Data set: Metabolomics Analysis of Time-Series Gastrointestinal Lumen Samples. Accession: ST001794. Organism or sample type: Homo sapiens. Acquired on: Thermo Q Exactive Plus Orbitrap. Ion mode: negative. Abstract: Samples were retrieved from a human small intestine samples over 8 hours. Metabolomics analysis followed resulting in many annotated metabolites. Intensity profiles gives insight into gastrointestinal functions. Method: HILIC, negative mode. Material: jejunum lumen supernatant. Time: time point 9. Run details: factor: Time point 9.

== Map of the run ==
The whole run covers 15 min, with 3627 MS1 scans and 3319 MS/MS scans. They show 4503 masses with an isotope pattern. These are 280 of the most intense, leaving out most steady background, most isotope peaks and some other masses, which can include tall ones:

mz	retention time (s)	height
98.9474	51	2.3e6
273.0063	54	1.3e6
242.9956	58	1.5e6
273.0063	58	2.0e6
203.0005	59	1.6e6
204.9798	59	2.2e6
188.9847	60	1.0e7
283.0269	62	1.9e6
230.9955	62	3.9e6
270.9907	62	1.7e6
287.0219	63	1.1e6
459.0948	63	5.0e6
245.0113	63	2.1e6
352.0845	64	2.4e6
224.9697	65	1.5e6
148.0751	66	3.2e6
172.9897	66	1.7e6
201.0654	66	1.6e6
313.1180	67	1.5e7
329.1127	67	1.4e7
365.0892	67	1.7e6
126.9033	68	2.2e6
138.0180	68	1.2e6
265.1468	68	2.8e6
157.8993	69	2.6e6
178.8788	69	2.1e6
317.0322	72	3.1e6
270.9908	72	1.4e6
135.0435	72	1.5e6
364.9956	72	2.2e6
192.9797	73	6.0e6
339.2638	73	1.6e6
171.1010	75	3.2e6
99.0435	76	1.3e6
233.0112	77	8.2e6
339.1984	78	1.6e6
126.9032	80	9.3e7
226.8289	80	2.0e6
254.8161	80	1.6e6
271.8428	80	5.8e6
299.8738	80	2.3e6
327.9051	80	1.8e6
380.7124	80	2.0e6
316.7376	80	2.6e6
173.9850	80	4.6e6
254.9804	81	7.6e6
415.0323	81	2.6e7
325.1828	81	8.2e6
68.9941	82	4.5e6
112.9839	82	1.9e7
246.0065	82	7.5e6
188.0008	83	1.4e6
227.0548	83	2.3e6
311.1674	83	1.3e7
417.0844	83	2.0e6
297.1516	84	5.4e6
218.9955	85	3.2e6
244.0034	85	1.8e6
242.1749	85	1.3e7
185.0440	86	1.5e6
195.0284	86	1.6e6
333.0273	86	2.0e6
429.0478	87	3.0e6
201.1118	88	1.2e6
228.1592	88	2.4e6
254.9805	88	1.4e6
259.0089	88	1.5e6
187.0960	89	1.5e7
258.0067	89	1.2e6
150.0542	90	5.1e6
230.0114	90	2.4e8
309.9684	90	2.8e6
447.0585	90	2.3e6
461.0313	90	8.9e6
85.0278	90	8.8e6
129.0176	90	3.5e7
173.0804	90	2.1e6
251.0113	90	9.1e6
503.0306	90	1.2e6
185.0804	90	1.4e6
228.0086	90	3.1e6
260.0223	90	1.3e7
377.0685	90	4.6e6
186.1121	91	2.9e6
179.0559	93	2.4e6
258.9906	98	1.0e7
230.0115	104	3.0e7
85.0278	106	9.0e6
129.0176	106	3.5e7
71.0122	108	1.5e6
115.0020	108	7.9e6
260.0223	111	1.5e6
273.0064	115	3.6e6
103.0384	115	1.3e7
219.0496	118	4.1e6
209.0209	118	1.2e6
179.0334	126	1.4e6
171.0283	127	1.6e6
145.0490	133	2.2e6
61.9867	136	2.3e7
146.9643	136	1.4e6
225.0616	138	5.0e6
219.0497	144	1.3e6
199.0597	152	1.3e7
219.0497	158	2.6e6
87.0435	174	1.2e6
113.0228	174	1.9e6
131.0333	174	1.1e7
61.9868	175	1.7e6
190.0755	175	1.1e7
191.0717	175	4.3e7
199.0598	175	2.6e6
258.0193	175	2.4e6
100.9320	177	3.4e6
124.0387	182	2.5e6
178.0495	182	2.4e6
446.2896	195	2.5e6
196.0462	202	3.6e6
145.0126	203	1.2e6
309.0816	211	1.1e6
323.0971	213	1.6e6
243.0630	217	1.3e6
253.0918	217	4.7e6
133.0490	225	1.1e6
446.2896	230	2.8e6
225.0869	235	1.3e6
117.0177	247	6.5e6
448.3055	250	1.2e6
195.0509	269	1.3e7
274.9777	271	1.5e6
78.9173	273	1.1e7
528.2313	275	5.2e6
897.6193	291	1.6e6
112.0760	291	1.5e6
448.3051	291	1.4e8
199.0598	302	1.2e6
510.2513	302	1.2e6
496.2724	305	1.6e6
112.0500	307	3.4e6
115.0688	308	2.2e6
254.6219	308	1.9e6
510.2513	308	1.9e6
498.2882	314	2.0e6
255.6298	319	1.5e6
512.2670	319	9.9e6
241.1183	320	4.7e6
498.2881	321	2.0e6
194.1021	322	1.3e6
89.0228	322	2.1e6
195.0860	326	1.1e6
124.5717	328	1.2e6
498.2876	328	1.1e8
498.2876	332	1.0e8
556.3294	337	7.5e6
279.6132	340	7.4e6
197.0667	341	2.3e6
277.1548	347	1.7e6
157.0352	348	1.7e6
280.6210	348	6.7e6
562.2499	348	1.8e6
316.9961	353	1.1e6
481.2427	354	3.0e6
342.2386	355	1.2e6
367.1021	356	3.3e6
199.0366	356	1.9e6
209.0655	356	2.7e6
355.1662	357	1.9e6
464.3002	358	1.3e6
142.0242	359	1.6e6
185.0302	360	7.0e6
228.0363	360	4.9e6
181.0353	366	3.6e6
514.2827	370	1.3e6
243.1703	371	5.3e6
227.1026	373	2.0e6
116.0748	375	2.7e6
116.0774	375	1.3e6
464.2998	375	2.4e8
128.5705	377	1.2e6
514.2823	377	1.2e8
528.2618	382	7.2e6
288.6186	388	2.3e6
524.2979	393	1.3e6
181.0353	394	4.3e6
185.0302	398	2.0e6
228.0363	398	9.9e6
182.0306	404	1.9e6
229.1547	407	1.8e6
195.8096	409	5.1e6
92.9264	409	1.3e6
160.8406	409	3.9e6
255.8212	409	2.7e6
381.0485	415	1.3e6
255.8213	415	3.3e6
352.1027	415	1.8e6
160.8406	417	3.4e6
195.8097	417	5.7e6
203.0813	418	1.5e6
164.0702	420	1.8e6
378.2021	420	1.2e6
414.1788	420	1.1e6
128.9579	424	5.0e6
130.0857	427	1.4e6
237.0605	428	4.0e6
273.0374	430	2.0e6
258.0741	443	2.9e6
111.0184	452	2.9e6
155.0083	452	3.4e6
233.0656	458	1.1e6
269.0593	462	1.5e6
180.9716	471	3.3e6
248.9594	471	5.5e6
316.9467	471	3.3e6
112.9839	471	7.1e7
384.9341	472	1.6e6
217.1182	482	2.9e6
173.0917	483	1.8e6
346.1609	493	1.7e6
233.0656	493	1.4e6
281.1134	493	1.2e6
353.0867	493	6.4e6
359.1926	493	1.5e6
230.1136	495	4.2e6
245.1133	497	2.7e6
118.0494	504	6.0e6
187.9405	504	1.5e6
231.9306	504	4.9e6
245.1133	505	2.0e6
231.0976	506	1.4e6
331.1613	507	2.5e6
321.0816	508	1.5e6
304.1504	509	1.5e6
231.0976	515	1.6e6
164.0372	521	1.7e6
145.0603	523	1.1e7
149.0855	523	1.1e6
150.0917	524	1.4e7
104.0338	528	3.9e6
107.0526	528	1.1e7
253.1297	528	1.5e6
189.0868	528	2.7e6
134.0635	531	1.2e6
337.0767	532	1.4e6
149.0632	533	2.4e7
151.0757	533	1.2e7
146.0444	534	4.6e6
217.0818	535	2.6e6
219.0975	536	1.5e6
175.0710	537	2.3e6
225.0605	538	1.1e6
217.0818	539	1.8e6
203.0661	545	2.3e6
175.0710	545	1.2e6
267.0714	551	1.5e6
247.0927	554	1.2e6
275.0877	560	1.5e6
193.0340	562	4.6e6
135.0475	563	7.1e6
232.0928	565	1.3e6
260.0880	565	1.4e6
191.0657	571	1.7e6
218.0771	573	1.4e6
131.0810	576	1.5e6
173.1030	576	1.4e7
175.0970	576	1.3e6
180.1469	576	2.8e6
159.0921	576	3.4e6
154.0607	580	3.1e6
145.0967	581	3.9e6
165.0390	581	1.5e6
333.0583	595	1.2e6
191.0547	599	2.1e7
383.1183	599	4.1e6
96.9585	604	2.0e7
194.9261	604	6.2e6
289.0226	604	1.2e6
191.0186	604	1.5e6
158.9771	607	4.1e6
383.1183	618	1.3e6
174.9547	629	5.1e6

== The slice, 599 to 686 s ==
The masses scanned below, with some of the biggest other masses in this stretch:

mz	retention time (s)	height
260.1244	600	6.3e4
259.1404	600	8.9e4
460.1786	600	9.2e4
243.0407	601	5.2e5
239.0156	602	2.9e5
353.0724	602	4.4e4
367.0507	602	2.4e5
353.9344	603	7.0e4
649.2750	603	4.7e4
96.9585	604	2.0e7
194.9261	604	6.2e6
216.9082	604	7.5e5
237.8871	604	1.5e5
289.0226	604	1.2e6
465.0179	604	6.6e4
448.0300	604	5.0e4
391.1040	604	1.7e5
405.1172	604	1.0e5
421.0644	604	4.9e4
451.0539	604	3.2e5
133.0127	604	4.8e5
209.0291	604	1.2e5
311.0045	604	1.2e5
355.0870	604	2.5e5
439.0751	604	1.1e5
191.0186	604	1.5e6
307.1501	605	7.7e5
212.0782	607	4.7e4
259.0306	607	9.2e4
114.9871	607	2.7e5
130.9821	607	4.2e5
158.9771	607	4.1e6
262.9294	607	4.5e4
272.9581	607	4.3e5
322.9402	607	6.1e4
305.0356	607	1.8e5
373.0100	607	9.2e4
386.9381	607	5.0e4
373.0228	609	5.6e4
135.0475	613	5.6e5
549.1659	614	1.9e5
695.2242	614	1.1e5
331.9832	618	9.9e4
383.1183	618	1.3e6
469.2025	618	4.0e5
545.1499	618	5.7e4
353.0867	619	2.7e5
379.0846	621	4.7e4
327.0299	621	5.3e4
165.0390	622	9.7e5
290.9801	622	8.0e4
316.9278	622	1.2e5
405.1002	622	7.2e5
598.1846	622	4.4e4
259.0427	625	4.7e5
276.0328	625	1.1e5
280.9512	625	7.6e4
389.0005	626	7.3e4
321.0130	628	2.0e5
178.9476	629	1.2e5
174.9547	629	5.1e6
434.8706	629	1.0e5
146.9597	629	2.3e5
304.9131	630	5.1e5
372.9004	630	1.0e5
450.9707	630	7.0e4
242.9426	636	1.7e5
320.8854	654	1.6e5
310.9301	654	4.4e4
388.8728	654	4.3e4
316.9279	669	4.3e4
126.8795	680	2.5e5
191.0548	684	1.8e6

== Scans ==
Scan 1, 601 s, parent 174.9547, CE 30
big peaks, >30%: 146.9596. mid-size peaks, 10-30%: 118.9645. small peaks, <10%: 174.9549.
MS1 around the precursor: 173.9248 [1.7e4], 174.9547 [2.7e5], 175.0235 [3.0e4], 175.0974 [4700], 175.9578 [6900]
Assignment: Likely inorganic or metal-containing ion. This scan alone may not settle the call. Confidence 0.78.

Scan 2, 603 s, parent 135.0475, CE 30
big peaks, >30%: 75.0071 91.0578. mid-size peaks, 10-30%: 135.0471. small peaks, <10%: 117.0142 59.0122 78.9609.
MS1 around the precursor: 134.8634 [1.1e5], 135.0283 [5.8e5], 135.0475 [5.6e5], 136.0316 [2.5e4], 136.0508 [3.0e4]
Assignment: Mass differences fit CO2 to 91.0578. Low-mass fragments fit 59.0122 C2H3O2-. The spectrum may be mixed.

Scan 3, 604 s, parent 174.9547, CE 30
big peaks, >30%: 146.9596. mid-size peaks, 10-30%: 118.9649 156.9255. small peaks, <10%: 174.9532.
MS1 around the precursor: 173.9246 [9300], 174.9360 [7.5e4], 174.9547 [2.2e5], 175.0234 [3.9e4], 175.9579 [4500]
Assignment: Likely inorganic or metal-containing ion. Confidence 0.80.

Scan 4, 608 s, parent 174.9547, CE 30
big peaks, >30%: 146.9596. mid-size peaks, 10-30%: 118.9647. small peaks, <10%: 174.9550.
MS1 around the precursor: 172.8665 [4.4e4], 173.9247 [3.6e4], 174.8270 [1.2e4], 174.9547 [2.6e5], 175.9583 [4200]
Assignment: Likely calcium adduct ion: CaC3H3O6-. Confidence 0.89.

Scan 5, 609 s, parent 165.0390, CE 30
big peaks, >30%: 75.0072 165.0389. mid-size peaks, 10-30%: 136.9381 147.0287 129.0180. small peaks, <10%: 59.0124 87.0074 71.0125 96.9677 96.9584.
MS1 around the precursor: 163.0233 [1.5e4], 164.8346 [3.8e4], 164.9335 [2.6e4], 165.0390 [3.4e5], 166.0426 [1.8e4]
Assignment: Likely Xylonic acid, O=C(O)C(O)C(O)C(O)CO (C5H10O6, [M-H]-). Confidence 0.78. Likely class: Organooxygen compounds.
Fragment ions: 59.0124 C2H3O2- acetate or sugar cross-ring ion; 75.0072 C2H3O3- loss of C3H6O3; 129.0180 C5H5O4- loss of 2 H2O; 147.0287 C5H7O5- loss of H2O; 165.0389 precursor
Structure candidates for C5H10O6 [M-H]-, most likely first: Xylonic acid, O=C(O)C(O)C(O)C(O)CO 0.78; something else 0.22

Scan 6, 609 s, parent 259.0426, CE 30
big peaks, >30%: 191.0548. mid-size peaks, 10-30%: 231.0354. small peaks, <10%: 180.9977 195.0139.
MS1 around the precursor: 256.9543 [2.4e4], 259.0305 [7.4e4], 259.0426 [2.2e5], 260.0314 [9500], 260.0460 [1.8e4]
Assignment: Likely Quinic acid, O=C(O)C1(O)CC(O)C(O)C(O)C1 (C7H12O6, [M-H+HCOONa]-). Confidence 0.72. Likely class: Organooxygen compounds. Another ion of the same compound would help confirm this.
Fragment ions: 180.9977 C4H5O8- loss of C4H7Na; 191.0548 C7H11O6- quinate

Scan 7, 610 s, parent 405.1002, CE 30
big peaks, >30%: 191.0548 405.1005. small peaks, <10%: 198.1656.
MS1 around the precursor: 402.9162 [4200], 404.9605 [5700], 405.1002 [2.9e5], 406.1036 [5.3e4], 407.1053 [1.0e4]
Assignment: Comes out with scan 6, and together they fit one molecule, C7H12O6, as [M-H+HCOONa]- there and [2M+Na-2H]- here. So this ion is probably C14H22NaO12-.
Fragment ions: 191.0548 C7H11O6-; 405.1005 precursor

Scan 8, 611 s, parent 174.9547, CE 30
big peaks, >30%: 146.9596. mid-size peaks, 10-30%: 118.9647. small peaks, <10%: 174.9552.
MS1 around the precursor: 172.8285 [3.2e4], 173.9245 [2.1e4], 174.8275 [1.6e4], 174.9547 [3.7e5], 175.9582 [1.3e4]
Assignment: Likely calcium adduct ion: CaC3H3O6-. Confidence 0.89.

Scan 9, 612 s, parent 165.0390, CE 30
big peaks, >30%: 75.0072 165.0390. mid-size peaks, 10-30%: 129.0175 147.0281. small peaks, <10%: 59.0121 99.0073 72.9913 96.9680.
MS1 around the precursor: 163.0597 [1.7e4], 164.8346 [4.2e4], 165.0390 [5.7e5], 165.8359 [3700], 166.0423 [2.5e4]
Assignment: Likely Xylonic acid, O=C(O)C(O)C(O)C(O)CO (C5H10O6, [M-H]-). Confidence 0.77. Likely class: Organooxygen compounds.
Fragment ions: 75.0072 C2H3O3- loss of C3H6O3; 129.0175 C5H5O4- loss of 2 H2O; 147.0281 C5H7O5- loss of H2O; 165.0390 precursor
Structure candidates for C5H10O6 [M-H]-, most likely first: Xylonic acid, O=C(O)C(O)C(O)C(O)CO 0.77; something else 0.23

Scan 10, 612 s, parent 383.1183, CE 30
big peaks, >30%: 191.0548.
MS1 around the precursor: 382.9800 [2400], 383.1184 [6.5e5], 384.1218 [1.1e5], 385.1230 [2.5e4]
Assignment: Tentative composition C14H23O12-. This scan alone may not settle the call. Confidence 0.85.
Fragment ions: 191.0548 C7H11O6- loss of C7H12O6

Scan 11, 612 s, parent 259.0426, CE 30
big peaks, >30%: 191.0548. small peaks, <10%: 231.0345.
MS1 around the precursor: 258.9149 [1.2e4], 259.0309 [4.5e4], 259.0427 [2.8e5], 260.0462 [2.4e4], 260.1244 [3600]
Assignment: [M-H+HCOONa]- of C7H12O6; best candidate, uncertain: Quinic acid, O=C(O)C1(O)CC(O)C(O)C(O)C1. Confidence 0.69. Likely class: Organooxygen compounds. Another ion of the same compound would help confirm this.
Fragment ions: 191.0548 C7H11O6- loss of CHNaO2

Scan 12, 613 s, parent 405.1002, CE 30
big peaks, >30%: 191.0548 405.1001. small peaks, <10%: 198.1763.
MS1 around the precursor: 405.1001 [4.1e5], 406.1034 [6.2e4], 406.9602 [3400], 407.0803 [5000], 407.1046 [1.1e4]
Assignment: Elutes with scan 6, and together they fit one molecule, C7H12O6, as [M-H+HCOONa]- there and [2M+Na-2H]- here. The ion is then C14H22NaO12-.
Fragment ions: 191.0548 C7H11O6-; 405.1001 precursor

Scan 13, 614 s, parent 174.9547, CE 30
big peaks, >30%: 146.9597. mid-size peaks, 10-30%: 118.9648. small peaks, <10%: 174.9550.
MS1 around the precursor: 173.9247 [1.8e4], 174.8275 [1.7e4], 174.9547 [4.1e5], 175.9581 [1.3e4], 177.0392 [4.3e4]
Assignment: Likely inorganic or metal-containing ion. This scan alone may not settle the call. Confidence 0.77.

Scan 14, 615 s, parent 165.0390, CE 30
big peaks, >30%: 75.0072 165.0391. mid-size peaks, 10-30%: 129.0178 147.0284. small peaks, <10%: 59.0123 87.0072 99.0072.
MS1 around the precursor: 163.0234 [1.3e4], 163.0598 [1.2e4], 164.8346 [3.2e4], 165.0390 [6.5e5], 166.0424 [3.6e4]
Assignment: Likely Xylonic acid, O=C(O)C(O)C(O)C(O)CO (C5H10O6, [M-H]-). Confidence 0.80. Likely class: Organooxygen compounds.
Fragment ions: 59.0123 C2H3O2- acetate or sugar cross-ring ion; 75.0072 C2H3O3- loss of C3H6O3; 87.0072 C3H3O3- loss of C2H6O3; 99.0072 C4H3O3-; 129.0178 C5H5O4- loss of 2 H2O; 147.0284 C5H7O5- loss of H2O; 165.0391 precursor
Structure candidates for C5H10O6 [M-H]-, most likely first: Xylonic acid, O=C(O)C(O)C(O)C(O)CO 0.80; something else 0.20

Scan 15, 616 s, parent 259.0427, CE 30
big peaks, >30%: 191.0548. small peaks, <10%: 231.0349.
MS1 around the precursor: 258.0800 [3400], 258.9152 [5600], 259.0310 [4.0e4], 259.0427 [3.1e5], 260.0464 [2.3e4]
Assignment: Likely Quinic acid, O=C(O)C1(O)CC(O)C(O)C(O)C1 (C7H12O6, [M-H+HCOONa]-). Confidence 0.73. Likely class: Organooxygen compounds. Another ion of the same compound would help confirm this.
Fragment ions: 191.0548 C7H11O6- quinate

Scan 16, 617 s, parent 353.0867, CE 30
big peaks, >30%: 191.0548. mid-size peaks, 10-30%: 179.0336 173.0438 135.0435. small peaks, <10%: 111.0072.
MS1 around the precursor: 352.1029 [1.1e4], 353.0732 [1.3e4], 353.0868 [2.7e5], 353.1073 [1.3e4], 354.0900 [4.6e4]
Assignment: Likely Chlorogenic Acid, O=C(C=Cc1ccc(O)c(O)c1)OC1CC(O)(C(=O)O)CC(O)C1O (C16H18O9, [M-H]-). Confidence 0.87. Likely class: Organooxygen compounds.
Fragment ions: 111.0072 C5H3O3-; 135.0435 C8H7O2-; 173.0438 C7H9O5- loss of C9H8O4; 179.0336 C9H7O4- caffeate; 191.0548 C7H11O6- quinate
Structure candidates for C16H18O9 [M-H]-, most likely first: Chlorogenic Acid, O=C(C=Cc1ccc(O)c(O)c1)OC1CC(O)(C(=O)O)CC(O)C1O 0.87; something else 0.13

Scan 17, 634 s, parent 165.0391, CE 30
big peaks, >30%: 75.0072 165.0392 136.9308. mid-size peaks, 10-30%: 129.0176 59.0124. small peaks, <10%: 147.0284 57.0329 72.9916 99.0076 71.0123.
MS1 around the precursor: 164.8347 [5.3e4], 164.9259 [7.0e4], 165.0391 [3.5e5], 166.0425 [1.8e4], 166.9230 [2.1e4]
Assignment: Likely Xylonic acid, O=C(O)C(O)C(O)C(O)CO (C5H10O6, [M-H]-). Confidence 0.80. Likely class: Organooxygen compounds.
Fragment ions: 59.0124 C2H3O2- acetate or sugar cross-ring ion; 75.0072 C2H3O3- loss of C3H6O3; 129.0176 C5H5O4- loss of 2 H2O; 147.0284 C5H7O5- loss of H2O; 165.0392 precursor
Structure candidates for C5H10O6 [M-H]-, most likely first: Xylonic acid, O=C(O)C(O)C(O)C(O)CO 0.80; something else 0.20

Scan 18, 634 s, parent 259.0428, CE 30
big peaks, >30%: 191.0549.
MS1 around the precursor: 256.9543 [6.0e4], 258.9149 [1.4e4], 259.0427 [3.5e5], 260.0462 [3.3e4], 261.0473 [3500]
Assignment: Likely Quinic acid, O=C(O)C1(O)CC(O)C(O)C(O)C1 (C7H12O6, [M-H+HCOONa]-). Confidence 0.75. Likely class: Organooxygen compounds. Another ion of the same compound would help confirm this.
Fragment ions: 191.0549 C7H11O6- quinate

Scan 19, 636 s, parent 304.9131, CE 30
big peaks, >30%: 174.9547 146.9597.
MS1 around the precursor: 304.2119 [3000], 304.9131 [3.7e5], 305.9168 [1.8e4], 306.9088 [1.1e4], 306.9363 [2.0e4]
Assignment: Likely inorganic or metal-containing ion. This scan alone may not settle the call. Confidence 0.78.

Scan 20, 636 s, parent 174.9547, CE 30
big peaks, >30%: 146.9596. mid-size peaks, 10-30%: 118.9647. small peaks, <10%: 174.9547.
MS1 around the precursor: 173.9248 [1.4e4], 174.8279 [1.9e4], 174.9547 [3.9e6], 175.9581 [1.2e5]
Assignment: Likely calcium adduct ion: CaC3H3O6-. Confidence 0.89.

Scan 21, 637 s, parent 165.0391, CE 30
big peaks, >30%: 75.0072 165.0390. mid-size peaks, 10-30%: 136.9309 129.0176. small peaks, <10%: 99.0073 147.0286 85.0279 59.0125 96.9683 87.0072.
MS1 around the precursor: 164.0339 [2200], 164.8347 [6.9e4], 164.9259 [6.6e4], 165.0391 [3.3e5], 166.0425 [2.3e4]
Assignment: Likely Xylonic acid, O=C(O)C(O)C(O)C(O)CO (C5H10O6, [M-H]-). Confidence 0.76. Likely class: Organooxygen compounds.
Fragment ions: 75.0072 C2H3O3- loss of C3H6O3; 99.0073 C4H3O3-; 129.0176 C5H5O4- loss of 2 H2O; 147.0286 C5H7O5- loss of H2O; 165.0390 precursor
Structure candidates for C5H10O6 [M-H]-, most likely first: Xylonic acid, O=C(O)C(O)C(O)C(O)CO 0.76; something else 0.24

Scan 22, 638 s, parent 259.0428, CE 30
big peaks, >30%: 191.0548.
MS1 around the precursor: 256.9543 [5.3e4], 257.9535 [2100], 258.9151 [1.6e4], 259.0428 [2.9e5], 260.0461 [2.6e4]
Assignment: Likely Quinic acid, O=C(O)C1(O)CC(O)C(O)C(O)C1 (C7H12O6, [M-H+HCOONa]-). Confidence 0.77. Likely class: Organooxygen compounds. Another ion of the same compound would help confirm this.
Fragment ions: 191.0548 C7H11O6- quinate

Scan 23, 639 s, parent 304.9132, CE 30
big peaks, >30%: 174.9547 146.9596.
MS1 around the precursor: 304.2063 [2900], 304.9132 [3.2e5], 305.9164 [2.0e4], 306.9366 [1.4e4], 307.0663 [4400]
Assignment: Likely inorganic or metal-containing ion. This scan alone may not settle the call. Confidence 0.78.

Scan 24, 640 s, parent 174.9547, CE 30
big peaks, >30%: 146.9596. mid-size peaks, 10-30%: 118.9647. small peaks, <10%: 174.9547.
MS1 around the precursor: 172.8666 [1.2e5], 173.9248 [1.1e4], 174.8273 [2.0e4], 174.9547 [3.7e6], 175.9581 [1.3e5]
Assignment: Likely calcium adduct ion: CaC3H3O6-. This scan alone may not settle the call. Confidence 0.87.

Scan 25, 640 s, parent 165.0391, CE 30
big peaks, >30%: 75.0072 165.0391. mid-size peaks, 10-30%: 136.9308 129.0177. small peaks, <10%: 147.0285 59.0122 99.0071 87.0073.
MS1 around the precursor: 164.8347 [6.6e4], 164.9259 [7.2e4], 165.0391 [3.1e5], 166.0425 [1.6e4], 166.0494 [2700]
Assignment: Likely Xylonic acid, O=C(O)C(O)C(O)C(O)CO (C5H10O6, [M-H]-). Confidence 0.80. Likely class: Organooxygen compounds.
Fragment ions: 59.0122 C2H3O2- acetate or sugar cross-ring ion; 75.0072 C2H3O3- loss of C3H6O3; 99.0071 C4H3O3-; 129.0177 C5H5O4- loss of 2 H2O; 147.0285 C5H7O5- loss of H2O; 165.0391 precursor
Structure candidates for C5H10O6 [M-H]-, most likely first: Xylonic acid, O=C(O)C(O)C(O)C(O)CO 0.80; something else 0.20

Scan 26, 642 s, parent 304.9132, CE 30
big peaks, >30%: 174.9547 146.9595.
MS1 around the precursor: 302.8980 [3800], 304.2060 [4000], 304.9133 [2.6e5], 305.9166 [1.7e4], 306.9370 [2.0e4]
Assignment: Likely inorganic or metal-containing ion. This scan alone may not settle the call. Confidence 0.78.

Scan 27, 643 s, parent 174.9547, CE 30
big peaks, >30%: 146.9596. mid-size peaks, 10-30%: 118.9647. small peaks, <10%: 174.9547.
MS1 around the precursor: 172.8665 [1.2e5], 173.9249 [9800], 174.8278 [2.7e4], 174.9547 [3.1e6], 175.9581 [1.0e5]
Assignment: Likely calcium adduct ion: CaC3H3O6-. This scan alone may not settle the call. Confidence 0.87.

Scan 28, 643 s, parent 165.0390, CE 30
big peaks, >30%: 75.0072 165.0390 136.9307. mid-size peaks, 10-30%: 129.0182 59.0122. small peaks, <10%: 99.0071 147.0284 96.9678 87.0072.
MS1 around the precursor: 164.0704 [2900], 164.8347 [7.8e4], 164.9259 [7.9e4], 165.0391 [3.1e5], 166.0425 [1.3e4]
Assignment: Likely Xylonic acid, O=C(O)C(O)C(O)C(O)CO (C5H10O6, [M-H]-). Confidence 0.80. Likely class: Organooxygen compounds.
Fragment ions: 59.0122 C2H3O2- acetate or sugar cross-ring ion; 75.0072 C2H3O3- loss of C3H6O3; 99.0071 C4H3O3-; 129.0182 C5H5O4- loss of 2 H2O; 147.0284 C5H7O5- loss of H2O; 165.0390 precursor
Structure candidates for C5H10O6 [M-H]-, most likely first: Xylonic acid, O=C(O)C(O)C(O)C(O)CO 0.80; something else 0.20

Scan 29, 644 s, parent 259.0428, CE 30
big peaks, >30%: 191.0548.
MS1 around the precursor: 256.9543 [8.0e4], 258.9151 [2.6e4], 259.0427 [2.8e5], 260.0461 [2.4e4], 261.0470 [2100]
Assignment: Likely Quinic acid, O=C(O)C1(O)CC(O)C(O)C(O)C1 (C7H12O6, [M-H+HCOONa]-). Confidence 0.77. Likely class: Organooxygen compounds. Another ion of the same compound would help confirm this.
Fragment ions: 191.0548 C7H11O6- quinate

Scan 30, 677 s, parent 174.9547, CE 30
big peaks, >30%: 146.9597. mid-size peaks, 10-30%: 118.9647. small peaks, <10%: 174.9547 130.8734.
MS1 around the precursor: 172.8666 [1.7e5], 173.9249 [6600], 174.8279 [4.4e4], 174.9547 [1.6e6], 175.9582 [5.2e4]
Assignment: Likely calcium adduct ion: CaC3H3O6-. Confidence 0.89.

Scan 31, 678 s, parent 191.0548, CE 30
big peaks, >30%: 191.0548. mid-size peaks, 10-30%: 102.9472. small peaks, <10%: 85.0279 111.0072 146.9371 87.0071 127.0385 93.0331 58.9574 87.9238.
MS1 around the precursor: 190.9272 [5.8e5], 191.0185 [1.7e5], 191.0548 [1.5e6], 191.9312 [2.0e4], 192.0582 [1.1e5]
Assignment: Composition C7H11O6-; not identified further.

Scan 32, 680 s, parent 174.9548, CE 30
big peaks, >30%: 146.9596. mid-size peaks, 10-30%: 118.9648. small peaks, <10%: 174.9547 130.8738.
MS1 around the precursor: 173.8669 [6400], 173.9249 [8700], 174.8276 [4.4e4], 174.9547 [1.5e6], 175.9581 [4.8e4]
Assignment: Likely calcium adduct ion: CaC3H3O6-. Confidence 0.89.

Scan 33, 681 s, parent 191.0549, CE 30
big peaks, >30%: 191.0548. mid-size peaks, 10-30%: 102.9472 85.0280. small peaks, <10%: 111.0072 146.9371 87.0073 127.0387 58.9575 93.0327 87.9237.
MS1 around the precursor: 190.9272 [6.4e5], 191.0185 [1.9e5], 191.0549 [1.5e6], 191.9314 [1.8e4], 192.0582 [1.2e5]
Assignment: Composition C7H11O6-; not identified further.

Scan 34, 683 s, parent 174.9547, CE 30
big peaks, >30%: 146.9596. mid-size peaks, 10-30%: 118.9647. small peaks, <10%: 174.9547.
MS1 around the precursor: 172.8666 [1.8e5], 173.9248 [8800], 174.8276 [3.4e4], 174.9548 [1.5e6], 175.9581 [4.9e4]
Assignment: Likely calcium adduct ion: CaC3H3O6-. Confidence 0.89.

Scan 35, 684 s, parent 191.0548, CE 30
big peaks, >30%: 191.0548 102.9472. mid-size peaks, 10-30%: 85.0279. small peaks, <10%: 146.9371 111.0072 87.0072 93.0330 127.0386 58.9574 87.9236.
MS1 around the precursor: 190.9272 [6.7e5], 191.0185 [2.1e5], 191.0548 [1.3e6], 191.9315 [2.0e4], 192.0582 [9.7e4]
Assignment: Composition C7H11O6-; not identified further.

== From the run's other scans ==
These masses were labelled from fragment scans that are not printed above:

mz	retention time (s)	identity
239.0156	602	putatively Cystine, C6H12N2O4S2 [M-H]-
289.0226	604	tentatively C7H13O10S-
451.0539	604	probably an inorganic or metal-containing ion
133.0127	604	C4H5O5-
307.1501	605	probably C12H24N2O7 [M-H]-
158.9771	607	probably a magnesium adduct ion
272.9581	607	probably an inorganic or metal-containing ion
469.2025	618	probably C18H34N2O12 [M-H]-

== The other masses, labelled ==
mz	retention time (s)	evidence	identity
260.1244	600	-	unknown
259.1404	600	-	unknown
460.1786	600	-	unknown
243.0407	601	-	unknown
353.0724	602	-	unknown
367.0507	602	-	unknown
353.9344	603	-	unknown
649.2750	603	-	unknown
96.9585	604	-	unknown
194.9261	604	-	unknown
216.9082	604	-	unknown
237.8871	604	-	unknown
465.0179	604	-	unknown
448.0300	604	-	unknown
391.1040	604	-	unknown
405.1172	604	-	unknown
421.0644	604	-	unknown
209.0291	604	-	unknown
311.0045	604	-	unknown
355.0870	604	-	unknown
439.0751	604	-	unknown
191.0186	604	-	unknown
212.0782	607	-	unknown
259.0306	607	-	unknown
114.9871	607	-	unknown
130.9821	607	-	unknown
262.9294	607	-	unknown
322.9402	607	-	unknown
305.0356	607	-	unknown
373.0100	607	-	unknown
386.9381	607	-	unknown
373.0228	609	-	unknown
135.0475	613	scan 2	unknown
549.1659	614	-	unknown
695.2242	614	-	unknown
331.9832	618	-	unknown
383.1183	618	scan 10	tentatively C14H23O12-
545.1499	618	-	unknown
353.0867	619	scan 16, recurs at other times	likely Chlorogenic Acid, C16H18O9 [M-H]- (perhaps background, or a peak's tail)
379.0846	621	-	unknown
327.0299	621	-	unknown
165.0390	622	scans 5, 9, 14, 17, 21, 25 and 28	likely Xylonic acid, C5H10O6 [M-H]-
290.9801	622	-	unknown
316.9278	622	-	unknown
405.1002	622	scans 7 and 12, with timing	probably [2M+Na-2H]- of the molecule that gives 259.0427 (likely Quinic acid)
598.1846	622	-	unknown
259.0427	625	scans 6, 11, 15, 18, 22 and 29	likely Quinic acid, C7H12O6 [M-H+HCOONa]-
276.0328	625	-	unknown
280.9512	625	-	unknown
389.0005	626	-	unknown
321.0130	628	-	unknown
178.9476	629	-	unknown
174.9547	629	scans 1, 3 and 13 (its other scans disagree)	probably an inorganic or metal-containing ion
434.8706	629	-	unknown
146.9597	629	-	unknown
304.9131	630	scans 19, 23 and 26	probably an inorganic or metal-containing ion
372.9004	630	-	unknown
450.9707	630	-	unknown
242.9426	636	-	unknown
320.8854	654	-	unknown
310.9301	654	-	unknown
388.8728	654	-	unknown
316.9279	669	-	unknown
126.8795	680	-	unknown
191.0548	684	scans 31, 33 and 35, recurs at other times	probably C7H11O6- (perhaps background, or a peak's tail)

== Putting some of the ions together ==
- At 625 s, 2 masses probably come from one molecule, likely Quinic acid (C7H12O6): 259.0427 [M-H+HCOONa]- and 405.1002 [2M+Na-2H]-.